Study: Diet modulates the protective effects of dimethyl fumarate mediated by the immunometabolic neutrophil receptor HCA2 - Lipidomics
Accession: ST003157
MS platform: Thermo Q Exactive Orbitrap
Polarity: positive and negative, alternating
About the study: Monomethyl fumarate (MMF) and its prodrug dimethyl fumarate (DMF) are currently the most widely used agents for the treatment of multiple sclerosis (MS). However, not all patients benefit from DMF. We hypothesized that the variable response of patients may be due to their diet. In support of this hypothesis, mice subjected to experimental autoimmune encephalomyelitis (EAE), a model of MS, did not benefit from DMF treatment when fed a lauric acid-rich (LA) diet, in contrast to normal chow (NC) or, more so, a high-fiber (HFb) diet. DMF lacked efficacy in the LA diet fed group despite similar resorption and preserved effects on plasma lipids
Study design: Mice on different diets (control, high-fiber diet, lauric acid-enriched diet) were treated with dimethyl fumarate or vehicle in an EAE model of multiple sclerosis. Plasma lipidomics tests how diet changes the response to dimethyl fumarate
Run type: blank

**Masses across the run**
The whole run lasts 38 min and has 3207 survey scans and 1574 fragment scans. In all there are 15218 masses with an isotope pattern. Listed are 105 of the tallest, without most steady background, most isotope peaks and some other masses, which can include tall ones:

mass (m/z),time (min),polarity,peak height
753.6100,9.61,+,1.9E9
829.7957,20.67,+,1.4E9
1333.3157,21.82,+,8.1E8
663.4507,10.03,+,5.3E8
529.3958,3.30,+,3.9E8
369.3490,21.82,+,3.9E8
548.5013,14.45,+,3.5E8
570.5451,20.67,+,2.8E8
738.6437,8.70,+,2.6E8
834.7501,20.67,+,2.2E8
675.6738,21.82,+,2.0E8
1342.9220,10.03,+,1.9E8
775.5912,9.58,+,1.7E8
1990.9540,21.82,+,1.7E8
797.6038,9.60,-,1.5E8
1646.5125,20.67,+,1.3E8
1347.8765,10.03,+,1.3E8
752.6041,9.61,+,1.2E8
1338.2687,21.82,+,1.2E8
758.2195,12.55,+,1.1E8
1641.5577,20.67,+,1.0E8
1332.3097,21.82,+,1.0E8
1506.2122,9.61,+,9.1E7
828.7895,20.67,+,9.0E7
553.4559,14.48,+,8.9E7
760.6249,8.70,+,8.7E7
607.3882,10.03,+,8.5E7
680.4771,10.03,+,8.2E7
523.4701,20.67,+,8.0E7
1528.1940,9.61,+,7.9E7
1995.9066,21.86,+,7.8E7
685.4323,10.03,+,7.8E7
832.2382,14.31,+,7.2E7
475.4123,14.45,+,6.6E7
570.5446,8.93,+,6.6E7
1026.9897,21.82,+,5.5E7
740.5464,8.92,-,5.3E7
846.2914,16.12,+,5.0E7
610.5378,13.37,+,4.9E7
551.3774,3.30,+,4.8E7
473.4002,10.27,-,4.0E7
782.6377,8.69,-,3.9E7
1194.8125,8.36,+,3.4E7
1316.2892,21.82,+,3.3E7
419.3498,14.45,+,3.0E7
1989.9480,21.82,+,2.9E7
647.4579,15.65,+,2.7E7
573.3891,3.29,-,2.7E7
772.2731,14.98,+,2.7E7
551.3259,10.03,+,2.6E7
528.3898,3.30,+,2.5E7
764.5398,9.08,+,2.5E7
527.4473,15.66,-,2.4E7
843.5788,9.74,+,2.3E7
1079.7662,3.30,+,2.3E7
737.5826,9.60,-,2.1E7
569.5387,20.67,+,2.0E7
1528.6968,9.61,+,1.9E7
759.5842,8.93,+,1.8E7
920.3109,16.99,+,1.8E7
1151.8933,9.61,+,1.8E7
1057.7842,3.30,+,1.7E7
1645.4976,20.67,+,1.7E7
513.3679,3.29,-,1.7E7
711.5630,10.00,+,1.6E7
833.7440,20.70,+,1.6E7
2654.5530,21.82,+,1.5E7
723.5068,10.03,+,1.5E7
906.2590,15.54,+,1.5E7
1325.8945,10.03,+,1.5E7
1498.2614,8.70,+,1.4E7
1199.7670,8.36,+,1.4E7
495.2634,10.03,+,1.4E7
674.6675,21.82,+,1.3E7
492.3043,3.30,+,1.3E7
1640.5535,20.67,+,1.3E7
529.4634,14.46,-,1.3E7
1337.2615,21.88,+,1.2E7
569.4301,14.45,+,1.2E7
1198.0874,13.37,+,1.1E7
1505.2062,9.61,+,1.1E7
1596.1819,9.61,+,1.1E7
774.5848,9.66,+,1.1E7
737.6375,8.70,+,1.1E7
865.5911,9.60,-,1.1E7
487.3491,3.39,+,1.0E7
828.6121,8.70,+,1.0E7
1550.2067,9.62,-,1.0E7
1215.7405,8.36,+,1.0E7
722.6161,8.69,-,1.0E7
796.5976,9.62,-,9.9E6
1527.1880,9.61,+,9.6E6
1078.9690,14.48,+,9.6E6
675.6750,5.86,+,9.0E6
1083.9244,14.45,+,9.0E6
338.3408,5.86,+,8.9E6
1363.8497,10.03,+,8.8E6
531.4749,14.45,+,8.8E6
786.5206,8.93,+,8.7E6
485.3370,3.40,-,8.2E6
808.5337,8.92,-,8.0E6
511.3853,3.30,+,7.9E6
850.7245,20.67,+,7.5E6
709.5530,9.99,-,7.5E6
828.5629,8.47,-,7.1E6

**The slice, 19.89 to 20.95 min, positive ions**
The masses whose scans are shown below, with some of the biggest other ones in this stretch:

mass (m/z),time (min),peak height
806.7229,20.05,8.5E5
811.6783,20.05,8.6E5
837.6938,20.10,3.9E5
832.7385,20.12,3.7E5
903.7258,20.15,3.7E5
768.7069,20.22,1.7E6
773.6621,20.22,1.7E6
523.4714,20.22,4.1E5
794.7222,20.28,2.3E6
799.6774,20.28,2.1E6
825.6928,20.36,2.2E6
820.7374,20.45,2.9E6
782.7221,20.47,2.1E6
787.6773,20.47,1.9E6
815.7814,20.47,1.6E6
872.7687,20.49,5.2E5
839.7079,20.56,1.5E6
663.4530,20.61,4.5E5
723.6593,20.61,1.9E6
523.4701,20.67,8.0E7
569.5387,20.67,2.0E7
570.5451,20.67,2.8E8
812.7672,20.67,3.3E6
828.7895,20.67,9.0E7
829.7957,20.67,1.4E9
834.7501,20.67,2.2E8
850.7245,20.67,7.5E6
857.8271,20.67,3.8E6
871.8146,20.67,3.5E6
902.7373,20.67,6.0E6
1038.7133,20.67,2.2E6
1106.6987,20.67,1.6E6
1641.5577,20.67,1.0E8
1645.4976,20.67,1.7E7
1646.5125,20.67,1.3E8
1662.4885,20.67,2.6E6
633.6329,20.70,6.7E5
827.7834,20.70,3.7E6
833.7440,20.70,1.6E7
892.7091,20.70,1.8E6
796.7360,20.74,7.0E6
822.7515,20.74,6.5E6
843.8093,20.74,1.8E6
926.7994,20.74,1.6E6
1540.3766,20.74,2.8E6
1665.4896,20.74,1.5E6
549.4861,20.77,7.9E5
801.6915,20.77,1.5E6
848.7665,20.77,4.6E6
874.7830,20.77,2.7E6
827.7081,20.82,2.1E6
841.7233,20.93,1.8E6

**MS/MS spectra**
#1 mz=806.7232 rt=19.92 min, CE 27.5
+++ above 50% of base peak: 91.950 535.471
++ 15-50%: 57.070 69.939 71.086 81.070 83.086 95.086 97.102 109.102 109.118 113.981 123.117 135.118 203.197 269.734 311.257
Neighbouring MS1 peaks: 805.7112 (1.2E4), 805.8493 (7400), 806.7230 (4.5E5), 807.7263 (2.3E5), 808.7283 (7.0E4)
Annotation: C50H96NO6+; most likely C50H92O6 as [M+NH4]+. No structure assigned. Class: Glycerolipids.
Peak assignments: m/z 57.070 C4H9+; m/z 71.086 C5H11+; m/z 81.070 C6H9+; m/z 83.086 C6H11+; m/z 95.086 C7H11+; m/z 97.102 C7H13+; m/z 109.102 C8H13+; m/z 123.117 C9H15+; m/z 135.118 C10H15+; m/z 311.257 C19H35O3+; m/z 535.471 C34H63O4+

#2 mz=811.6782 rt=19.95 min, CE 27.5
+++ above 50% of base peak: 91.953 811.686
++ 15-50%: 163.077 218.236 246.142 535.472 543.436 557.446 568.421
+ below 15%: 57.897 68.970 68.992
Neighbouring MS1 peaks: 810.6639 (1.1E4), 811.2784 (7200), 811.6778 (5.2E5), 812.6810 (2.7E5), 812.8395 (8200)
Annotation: Comes out with scan 1, and the two masses fit one molecule, C50H92O6, as [M+NH4]+ there and [M+Na]+ here. So this ion is probably C50H92NaO6+.

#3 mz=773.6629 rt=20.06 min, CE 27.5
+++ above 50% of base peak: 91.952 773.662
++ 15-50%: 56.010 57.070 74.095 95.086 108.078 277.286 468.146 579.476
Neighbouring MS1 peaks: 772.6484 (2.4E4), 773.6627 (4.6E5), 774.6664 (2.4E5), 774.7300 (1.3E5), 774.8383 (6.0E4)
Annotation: Composition C47H90NaO6+; not identified further. Another ion of the same compound would help confirm this. Some main peaks are unassigned, so the spectrum may be mixed.

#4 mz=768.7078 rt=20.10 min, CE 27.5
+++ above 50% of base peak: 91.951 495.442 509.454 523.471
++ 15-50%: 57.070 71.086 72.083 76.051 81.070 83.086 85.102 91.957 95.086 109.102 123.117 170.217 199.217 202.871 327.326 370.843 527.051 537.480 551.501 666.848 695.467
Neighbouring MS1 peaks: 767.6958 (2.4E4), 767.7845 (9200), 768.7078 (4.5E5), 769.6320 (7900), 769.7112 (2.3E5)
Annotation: Composition C47H94NO6+; not identified further. Class: Glycerolipids.
Peak assignments: m/z 57.070 C4H9+; m/z 71.086 C5H11+; m/z 81.070 C6H9+; m/z 83.086 C6H11+; m/z 85.102 C6H13+; m/z 95.086 C7H11+; m/z 109.102 C8H13+; m/z 123.117 C9H15+; m/z 327.326 C21H43O2+; m/z 495.442 C31H59O4+; m/z 509.454 C32H61O4+; m/z 523.471 C33H63O4+; m/z 551.501 C35H67O4+

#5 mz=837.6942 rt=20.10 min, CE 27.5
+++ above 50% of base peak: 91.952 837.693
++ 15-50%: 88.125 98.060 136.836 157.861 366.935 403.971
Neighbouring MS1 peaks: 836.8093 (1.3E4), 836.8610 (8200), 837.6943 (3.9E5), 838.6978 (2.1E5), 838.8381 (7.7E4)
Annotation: Ion formula probably C52H94NaO6+. Another ion of the same compound would help confirm this. Some main peaks are unassigned, so the spectrum may be mixed.

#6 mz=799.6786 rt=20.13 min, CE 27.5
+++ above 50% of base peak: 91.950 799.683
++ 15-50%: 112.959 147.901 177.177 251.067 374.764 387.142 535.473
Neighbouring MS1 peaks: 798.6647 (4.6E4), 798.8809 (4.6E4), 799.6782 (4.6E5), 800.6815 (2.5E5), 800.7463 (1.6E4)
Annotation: Composition C49H92NaO6+; not identified further. Another ion of the same compound would help confirm this.

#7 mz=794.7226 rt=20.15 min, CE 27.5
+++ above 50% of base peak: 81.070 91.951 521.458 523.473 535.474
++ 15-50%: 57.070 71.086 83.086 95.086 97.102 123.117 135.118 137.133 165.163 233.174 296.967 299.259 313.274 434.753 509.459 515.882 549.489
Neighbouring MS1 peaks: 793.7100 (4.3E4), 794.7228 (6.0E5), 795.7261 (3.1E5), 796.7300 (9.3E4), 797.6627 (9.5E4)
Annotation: triacylglycerol; TG 46:1; C49H92O6; [M+NH4]+. Only the total of carbons and double bonds is known.
Peak assignments: m/z 57.070 C4H9+; m/z 71.086 C5H11+; m/z 81.070 C6H9+; m/z 83.086 C6H11+; m/z 95.086 C7H11+; m/z 97.102 C7H13+; m/z 123.117 C9H15+; m/z 135.118 C10H15+; m/z 137.133 C10H17+; m/z 165.163 C12H21+; m/z 233.174 C12H25O4+; m/z 299.259 C18H35O3+; m/z 313.274 C19H37O3+; m/z 509.459 C32H61O4+; m/z 521.458 C33H61O4+; m/z 523.473 C33H63O4+; m/z 535.474 C34H63O4+; m/z 549.489 C35H65O4+

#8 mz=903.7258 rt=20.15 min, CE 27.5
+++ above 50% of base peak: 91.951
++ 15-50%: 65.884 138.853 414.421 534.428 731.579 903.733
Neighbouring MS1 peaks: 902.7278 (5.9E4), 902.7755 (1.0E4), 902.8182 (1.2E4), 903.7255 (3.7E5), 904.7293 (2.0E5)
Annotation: Ion formula probably C57H98NaO6+. What was isolated is the M+2 isotope of that ion.

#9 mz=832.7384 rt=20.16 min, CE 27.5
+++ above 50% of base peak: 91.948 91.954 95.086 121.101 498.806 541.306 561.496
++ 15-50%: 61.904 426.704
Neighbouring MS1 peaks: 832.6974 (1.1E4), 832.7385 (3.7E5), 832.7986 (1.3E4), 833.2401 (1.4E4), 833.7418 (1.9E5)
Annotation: Ion formula probably C52H98NO6+. Some main peaks are unassigned, so the spectrum may be mixed.

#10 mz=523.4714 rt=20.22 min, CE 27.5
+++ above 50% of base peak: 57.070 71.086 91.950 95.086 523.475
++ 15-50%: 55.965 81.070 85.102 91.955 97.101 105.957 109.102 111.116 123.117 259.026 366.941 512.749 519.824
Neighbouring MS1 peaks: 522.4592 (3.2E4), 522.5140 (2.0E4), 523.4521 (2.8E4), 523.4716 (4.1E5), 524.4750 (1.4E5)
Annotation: Ion formula probably C33H63O4+. This spectrum alone may not be enough to confirm it.
Peak assignments: m/z 57.070 C4H9+; m/z 71.086 C5H11+; m/z 81.070 C6H9+; m/z 85.102 C6H13+; m/z 95.086 C7H11+; m/z 97.101 C7H13+; m/z 109.102 C8H13+; m/z 111.116 C8H15+; m/z 123.117 C9H15+; m/z 523.475 C33H63O4+ precursor

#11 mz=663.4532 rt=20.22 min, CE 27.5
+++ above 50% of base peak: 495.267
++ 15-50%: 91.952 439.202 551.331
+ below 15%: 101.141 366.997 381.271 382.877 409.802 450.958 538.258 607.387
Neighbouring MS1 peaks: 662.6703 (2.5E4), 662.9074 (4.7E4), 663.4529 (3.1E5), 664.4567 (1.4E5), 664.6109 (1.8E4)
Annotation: [M+H]+ of C42H63O4P, probably Tris(2,4-di-tert-butylphenyl)phosphate, CC(C)(C)c1ccc(OP(=O)(Oc2ccc(C(C)(C)C)cc2C(C)(C)C)Oc2ccc(C(C)(C)C)cc2C(C)(C)C)c(C(C)(C)C)c1.
Structure candidates for C42H63O4P [M+H]+, most likely first: Tris(2,4-di-tert-butylphenyl)phosphate, CC(C)(C)c1ccc(OP(=O)(Oc2ccc(C(C)(C)C)cc2C(C)(C)C)Oc2ccc(C(C)(C)C)cc2C(C)(C)C)c(C(C)(C)C)c1: 74%; tris(3,5-ditert-butylphenyl) phosphate, CC(C)(C)c1cc(OP(=O)(Oc2cc(C(C)(C)C)cc(C(C)(C)C)c2)Oc2cc(C(C)(C)C)cc(C(C)(C)C)c2)cc(C(C)(C)C)c1: 4%; none of these: 22%
Peak assignments: m/z 439.202 C26H32O4P+; m/z 495.267 C30H40O4P+; m/z 551.331 C34H48O4P+; m/z 607.387 C38H56O4P+ loss of C4H8

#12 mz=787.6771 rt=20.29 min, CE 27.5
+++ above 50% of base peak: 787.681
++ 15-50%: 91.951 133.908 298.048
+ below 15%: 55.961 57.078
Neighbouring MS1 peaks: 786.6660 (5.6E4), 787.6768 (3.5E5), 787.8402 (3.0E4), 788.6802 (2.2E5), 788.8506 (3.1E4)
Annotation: Composition C48H92NaO6+; not identified further. Another ion of the same compound would help confirm this.

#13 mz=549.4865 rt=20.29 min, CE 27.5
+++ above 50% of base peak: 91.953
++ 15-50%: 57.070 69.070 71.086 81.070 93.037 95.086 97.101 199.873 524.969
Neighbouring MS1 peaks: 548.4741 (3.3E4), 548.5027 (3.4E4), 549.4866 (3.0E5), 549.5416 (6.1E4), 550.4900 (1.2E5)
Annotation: Composition C35H65O4+; not identified further. A better scan would help confirm this.

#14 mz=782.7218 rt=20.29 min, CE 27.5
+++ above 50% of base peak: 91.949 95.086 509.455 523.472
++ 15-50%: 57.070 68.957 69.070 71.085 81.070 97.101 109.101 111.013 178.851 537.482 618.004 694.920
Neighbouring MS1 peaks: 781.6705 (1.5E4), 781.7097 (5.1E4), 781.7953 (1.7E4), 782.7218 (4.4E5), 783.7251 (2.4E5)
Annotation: Composition C48H96NO6+; not identified further. Class: Glycerolipids.
Peak assignments: m/z 57.070 C4H9+; m/z 69.070 C5H9+; m/z 71.085 C5H11+; m/z 81.070 C6H9+; m/z 95.086 C7H11+; m/z 97.101 C7H13+; m/z 109.101 C8H13+; m/z 509.455 C32H61O4+; m/z 523.472 C33H63O4+

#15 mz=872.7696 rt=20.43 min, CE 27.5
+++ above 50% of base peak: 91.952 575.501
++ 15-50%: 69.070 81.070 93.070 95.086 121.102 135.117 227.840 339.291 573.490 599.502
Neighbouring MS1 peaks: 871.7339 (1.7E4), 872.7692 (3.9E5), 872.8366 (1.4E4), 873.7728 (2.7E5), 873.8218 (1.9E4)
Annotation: Level 3: TG 52:4 | C55H98O6 | [M+NH4]+. Sum composition; the individual chains are not resolved.
Peak assignments: m/z 69.070 C5H9+; m/z 81.070 C6H9+; m/z 93.070 C7H9+; m/z 95.086 C7H11+; m/z 121.102 C9H13+; m/z 135.117 C10H15+; m/z 339.291 C21H39O3+; m/z 573.490 C37H65O4+; m/z 575.501 C37H67O4+; m/z 599.502 C39H67O4+

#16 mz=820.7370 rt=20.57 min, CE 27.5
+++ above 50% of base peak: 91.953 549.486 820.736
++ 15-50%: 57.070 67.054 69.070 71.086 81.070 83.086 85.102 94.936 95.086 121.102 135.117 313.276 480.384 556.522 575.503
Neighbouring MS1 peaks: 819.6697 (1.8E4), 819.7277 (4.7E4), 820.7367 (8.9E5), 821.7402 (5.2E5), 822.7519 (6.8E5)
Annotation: C51H98NO6+; most likely C51H94O6 as [M+NH4]+. No structure assigned. Class: Glycerolipids.
Peak assignments: m/z 57.070 C4H9+; m/z 67.054 C5H7+; m/z 69.070 C5H9+; m/z 71.086 C5H11+; m/z 81.070 C6H9+; m/z 83.086 C6H11+; m/z 85.102 C6H13+; m/z 95.086 C7H11+; m/z 121.102 C9H13+; m/z 135.117 C10H15+; m/z 313.276 C19H37O3+; m/z 549.486 C35H65O4+; m/z 575.503 C37H67O4+; m/z 820.736 C51H98NO6+ precursor

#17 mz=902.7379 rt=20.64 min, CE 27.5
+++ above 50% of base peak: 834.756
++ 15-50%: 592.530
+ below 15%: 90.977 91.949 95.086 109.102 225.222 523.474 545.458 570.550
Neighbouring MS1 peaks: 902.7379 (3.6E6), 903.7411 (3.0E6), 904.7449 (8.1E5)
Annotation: Composition C53H101NNaO8+; not identified further. Another ion of the same compound would help confirm this.
Peak assignments: m/z 570.550 C35H72NO4+

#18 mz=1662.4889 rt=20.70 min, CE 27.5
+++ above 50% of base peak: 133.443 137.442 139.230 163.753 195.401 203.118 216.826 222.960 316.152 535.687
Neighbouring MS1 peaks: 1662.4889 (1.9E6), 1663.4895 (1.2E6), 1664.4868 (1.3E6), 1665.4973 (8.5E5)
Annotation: Composition C106H197O12+; not identified further. Another ion of the same compound would help confirm this. Some main peaks are unassigned, so the spectrum may be mixed.

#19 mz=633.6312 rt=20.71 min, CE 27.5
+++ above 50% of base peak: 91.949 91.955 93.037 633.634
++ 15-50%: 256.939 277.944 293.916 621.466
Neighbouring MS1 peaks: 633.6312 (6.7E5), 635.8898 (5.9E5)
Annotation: Likely inorganic or metal-containing ion.

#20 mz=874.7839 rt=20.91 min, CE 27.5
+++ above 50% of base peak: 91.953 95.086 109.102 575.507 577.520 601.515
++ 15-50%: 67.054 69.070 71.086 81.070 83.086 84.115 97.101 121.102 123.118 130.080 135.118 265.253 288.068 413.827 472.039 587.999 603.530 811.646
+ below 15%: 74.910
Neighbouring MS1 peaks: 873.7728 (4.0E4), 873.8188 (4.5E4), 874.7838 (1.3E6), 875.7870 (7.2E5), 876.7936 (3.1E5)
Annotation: Composition C55H104NO6+; not identified further. Class: Glycerolipids.
Peak assignments: m/z 67.054 C5H7+; m/z 69.070 C5H9+; m/z 71.086 C5H11+; m/z 81.070 C6H9+; m/z 83.086 C6H11+; m/z 95.086 C7H11+; m/z 97.101 C7H13+; m/z 109.102 C8H13+; m/z 121.102 C9H13+; m/z 123.118 C9H15+; m/z 135.118 C10H15+; m/z 265.253 C18H33O+; m/z 575.507 C37H67O4+; m/z 577.520 C37H69O4+; m/z 601.515 C39H69O4+; m/z 603.530 C39H71O4+

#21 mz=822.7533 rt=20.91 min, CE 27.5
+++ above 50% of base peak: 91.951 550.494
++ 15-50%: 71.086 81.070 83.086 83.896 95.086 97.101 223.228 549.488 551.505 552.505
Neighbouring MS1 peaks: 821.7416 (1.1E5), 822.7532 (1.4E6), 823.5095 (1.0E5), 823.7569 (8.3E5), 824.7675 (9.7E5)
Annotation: Composition C51H100NO6+; not identified further. Class: Glycerolipids.
Peak assignments: m/z 71.086 C5H11+; m/z 81.070 C6H9+; m/z 83.086 C6H11+; m/z 95.086 C7H11+; m/z 97.101 C7H13+; m/z 549.488 C35H65O4+; m/z 551.505 C35H67O4+; m/z 552.505 C34H66NO4+

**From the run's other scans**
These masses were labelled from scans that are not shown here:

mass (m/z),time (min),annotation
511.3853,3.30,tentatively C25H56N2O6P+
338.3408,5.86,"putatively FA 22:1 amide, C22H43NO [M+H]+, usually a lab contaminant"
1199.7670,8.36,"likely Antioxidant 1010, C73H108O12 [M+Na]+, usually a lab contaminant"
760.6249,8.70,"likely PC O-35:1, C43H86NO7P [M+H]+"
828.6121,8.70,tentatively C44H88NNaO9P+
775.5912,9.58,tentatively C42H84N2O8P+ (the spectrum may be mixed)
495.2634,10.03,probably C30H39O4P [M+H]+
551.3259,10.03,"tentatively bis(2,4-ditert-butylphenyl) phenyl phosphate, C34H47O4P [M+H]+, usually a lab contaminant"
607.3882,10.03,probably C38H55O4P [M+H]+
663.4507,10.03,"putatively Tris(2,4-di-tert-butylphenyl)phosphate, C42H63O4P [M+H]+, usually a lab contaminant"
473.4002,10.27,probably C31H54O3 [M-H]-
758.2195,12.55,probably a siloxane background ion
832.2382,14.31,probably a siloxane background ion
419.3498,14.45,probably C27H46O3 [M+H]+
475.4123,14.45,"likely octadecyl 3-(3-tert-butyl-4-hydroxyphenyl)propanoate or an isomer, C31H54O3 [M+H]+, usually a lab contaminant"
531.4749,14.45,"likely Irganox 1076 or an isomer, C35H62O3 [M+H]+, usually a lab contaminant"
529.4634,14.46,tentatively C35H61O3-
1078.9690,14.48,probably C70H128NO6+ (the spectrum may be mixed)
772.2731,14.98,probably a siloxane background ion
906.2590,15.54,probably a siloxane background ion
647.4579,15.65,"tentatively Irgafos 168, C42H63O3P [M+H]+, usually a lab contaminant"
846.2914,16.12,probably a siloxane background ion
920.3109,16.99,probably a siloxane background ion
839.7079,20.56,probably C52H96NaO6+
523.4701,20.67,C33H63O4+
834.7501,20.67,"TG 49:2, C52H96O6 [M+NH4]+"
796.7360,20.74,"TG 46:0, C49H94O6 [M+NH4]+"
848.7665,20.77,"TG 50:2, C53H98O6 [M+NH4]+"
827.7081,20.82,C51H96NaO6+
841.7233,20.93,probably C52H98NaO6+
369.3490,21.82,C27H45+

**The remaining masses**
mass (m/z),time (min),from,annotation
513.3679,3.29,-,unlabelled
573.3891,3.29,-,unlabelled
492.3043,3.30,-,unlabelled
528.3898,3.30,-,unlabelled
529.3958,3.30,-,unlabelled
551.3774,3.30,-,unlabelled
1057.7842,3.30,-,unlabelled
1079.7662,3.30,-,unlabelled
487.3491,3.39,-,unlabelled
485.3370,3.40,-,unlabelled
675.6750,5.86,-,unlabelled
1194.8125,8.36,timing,"probably [M+NH4]+ of the molecule that gives 1199.7670 (likely Antioxidant 1010), usually a lab contaminant"
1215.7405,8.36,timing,"probably [M+K]+ of the molecule that gives 1199.7670 (likely Antioxidant 1010), usually a lab contaminant"
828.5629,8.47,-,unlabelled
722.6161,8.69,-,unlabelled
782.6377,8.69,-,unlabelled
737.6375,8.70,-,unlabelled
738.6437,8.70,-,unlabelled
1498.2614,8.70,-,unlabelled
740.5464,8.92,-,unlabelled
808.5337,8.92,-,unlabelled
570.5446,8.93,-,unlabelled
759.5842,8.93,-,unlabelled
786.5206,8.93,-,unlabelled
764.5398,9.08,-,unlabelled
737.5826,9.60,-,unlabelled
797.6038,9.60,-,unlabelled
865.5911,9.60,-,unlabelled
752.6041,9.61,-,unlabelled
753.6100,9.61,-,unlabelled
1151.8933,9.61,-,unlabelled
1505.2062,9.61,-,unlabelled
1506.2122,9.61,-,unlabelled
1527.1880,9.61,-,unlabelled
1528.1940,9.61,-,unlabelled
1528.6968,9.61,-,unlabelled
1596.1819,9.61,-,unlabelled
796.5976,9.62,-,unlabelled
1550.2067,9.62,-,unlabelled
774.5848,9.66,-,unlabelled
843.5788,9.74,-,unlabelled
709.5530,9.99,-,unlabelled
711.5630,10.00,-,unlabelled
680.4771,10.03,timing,"probably [M+NH4]+ of the molecule that gives 663.4507 (putatively Tris(2,4-di-tert-butylphenyl)phosphate), usually a lab contaminant"
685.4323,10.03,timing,"probably [M+Na]+ of the molecule that gives 663.4507 (putatively Tris(2,4-di-tert-butylphenyl)phosphate), usually a lab contaminant"
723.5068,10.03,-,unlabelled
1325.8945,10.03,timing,"probably [2M+H]+ of the molecule that gives 663.4507 (putatively Tris(2,4-di-tert-butylphenyl)phosphate), usually a lab contaminant"
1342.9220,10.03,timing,"probably [2M+NH4]+ of the molecule that gives 663.4507 (putatively Tris(2,4-di-tert-butylphenyl)phosphate), usually a lab contaminant"
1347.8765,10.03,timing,"probably [2M+Na]+ of the molecule that gives 663.4507 (putatively Tris(2,4-di-tert-butylphenyl)phosphate), usually a lab contaminant"
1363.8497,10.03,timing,"probably [2M+K]+ of the molecule that gives 663.4507 (putatively Tris(2,4-di-tert-butylphenyl)phosphate), usually a lab contaminant"
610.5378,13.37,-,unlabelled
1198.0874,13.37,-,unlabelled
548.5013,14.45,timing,"probably [M+NH4]+ of the molecule that gives 531.4749 (likely Irganox 1076 or an isomer), usually a lab contaminant"
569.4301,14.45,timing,"probably [M+K]+ of the molecule that gives 531.4749 (likely Irganox 1076 or an isomer), usually a lab contaminant"
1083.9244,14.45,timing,"probably [2M+Na]+ of the molecule that gives 531.4749 (likely Irganox 1076 or an isomer), usually a lab contaminant"
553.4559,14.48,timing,"probably [M+Na]+ of the molecule that gives 531.4749 (likely Irganox 1076 or an isomer), usually a lab contaminant"
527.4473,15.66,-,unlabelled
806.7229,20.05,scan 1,probably C50H92O6 [M+NH4]+
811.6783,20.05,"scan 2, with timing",probably [M+Na]+ of the molecule that gives 806.7229 (C50H92O6)
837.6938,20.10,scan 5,tentatively C52H94NaO6+ (the spectrum may be mixed)
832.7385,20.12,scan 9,tentatively C52H98NO6+ (the spectrum may be mixed)
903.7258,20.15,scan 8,perhaps an isotope peak of C57H98NaO6+
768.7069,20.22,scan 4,C47H94NO6+
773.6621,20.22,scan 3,probably C47H90NaO6+ (the spectrum may be mixed)
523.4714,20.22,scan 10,tentatively C33H63O4+
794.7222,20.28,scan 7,"TG 46:1, C49H92O6 [M+NH4]+"
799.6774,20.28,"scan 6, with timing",probably [M+Na]+ of the molecule that gives 794.7222 (TG 46:1)
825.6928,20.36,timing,probably [M+Na]+ of the molecule that gives 820.7374 (C51H94O6)
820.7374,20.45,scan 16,probably C51H94O6 [M+NH4]+
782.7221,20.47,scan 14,C48H96NO6+
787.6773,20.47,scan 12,probably C48H92NaO6+
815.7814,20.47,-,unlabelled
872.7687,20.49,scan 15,"TG 52:4, C55H98O6 [M+NH4]+"
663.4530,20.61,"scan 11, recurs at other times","likely Tris(2,4-di-tert-butylphenyl)phosphate, C42H63O4P [M+H]+, usually a lab contaminant (perhaps background, or a peak's tail)"
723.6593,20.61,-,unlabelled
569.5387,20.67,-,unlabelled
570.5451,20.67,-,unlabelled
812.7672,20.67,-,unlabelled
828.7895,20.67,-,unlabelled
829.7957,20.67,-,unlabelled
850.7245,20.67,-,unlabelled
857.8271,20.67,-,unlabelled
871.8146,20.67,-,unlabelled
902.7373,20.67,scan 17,probably C53H101NNaO8+
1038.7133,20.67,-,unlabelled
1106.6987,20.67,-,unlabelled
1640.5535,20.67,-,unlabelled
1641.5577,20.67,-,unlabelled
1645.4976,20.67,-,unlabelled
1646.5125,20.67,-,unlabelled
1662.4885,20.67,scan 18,probably C106H197O12+ (the spectrum may be mixed)
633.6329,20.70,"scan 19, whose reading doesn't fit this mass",unlabelled
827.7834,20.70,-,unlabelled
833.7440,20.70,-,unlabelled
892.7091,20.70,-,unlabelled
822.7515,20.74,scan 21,C51H100NO6+
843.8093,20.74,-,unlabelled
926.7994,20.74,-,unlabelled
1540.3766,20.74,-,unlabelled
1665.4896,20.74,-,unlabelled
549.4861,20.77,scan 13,probably C35H65O4+
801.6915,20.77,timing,probably [M+Na]+ of the molecule that gives 796.7360 (TG 46:0)
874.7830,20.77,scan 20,C55H104NO6+
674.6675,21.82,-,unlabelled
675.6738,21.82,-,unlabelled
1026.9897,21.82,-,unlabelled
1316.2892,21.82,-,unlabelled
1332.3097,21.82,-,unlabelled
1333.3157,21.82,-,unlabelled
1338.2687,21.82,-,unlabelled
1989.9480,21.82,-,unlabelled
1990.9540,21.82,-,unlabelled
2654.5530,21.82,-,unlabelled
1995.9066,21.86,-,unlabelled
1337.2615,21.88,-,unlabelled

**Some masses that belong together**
- At 8.36 min, 3 masses probably come from one molecule, likely Antioxidant 1010 (C73H108O12), usually a lab contaminant: 1199.7670 [M+Na]+, 1194.8125 [M+NH4]+ and 1215.7405 [M+K]+.
- At 10.03 min, 7 masses probably come from one molecule, putatively Tris(2,4-di-tert-butylphenyl)phosphate (C42H63O4P), usually a lab contaminant: 663.4507 [M+H]+, 685.4323 [M+Na]+, 680.4771 [M+NH4]+, 1325.8945 [2M+H]+, 1347.8765 [2M+Na]+, 1342.9220 [2M+NH4]+ and 1363.8497 [2M+K]+.
- At 14.45 min, 5 masses probably come from one molecule, likely Irganox 1076 or an isomer (C35H62O3), usually a lab contaminant: 531.4749 [M+H]+, 553.4559 [M+Na]+, 548.5013 [M+NH4]+, 569.4301 [M+K]+ and 1083.9244 [2M+Na]+.
- At 20.05 min, 2 masses probably come from one molecule, C50H92O6: 806.7229 [M+NH4]+ and 811.6783 [M+Na]+.
- At 20.28 min, 2 masses probably come from one molecule, TG 46:1 (C49H92O6): 794.7222 [M+NH4]+ and 799.6774 [M+Na]+.
- At 20.45 min, 2 masses probably come from one molecule, C51H94O6: 820.7374 [M+NH4]+ and 825.6928 [M+Na]+.
- At 20.74 min, 2 masses probably come from one molecule, TG 46:0 (C49H94O6): 796.7360 [M+NH4]+ and 801.6915 [M+Na]+.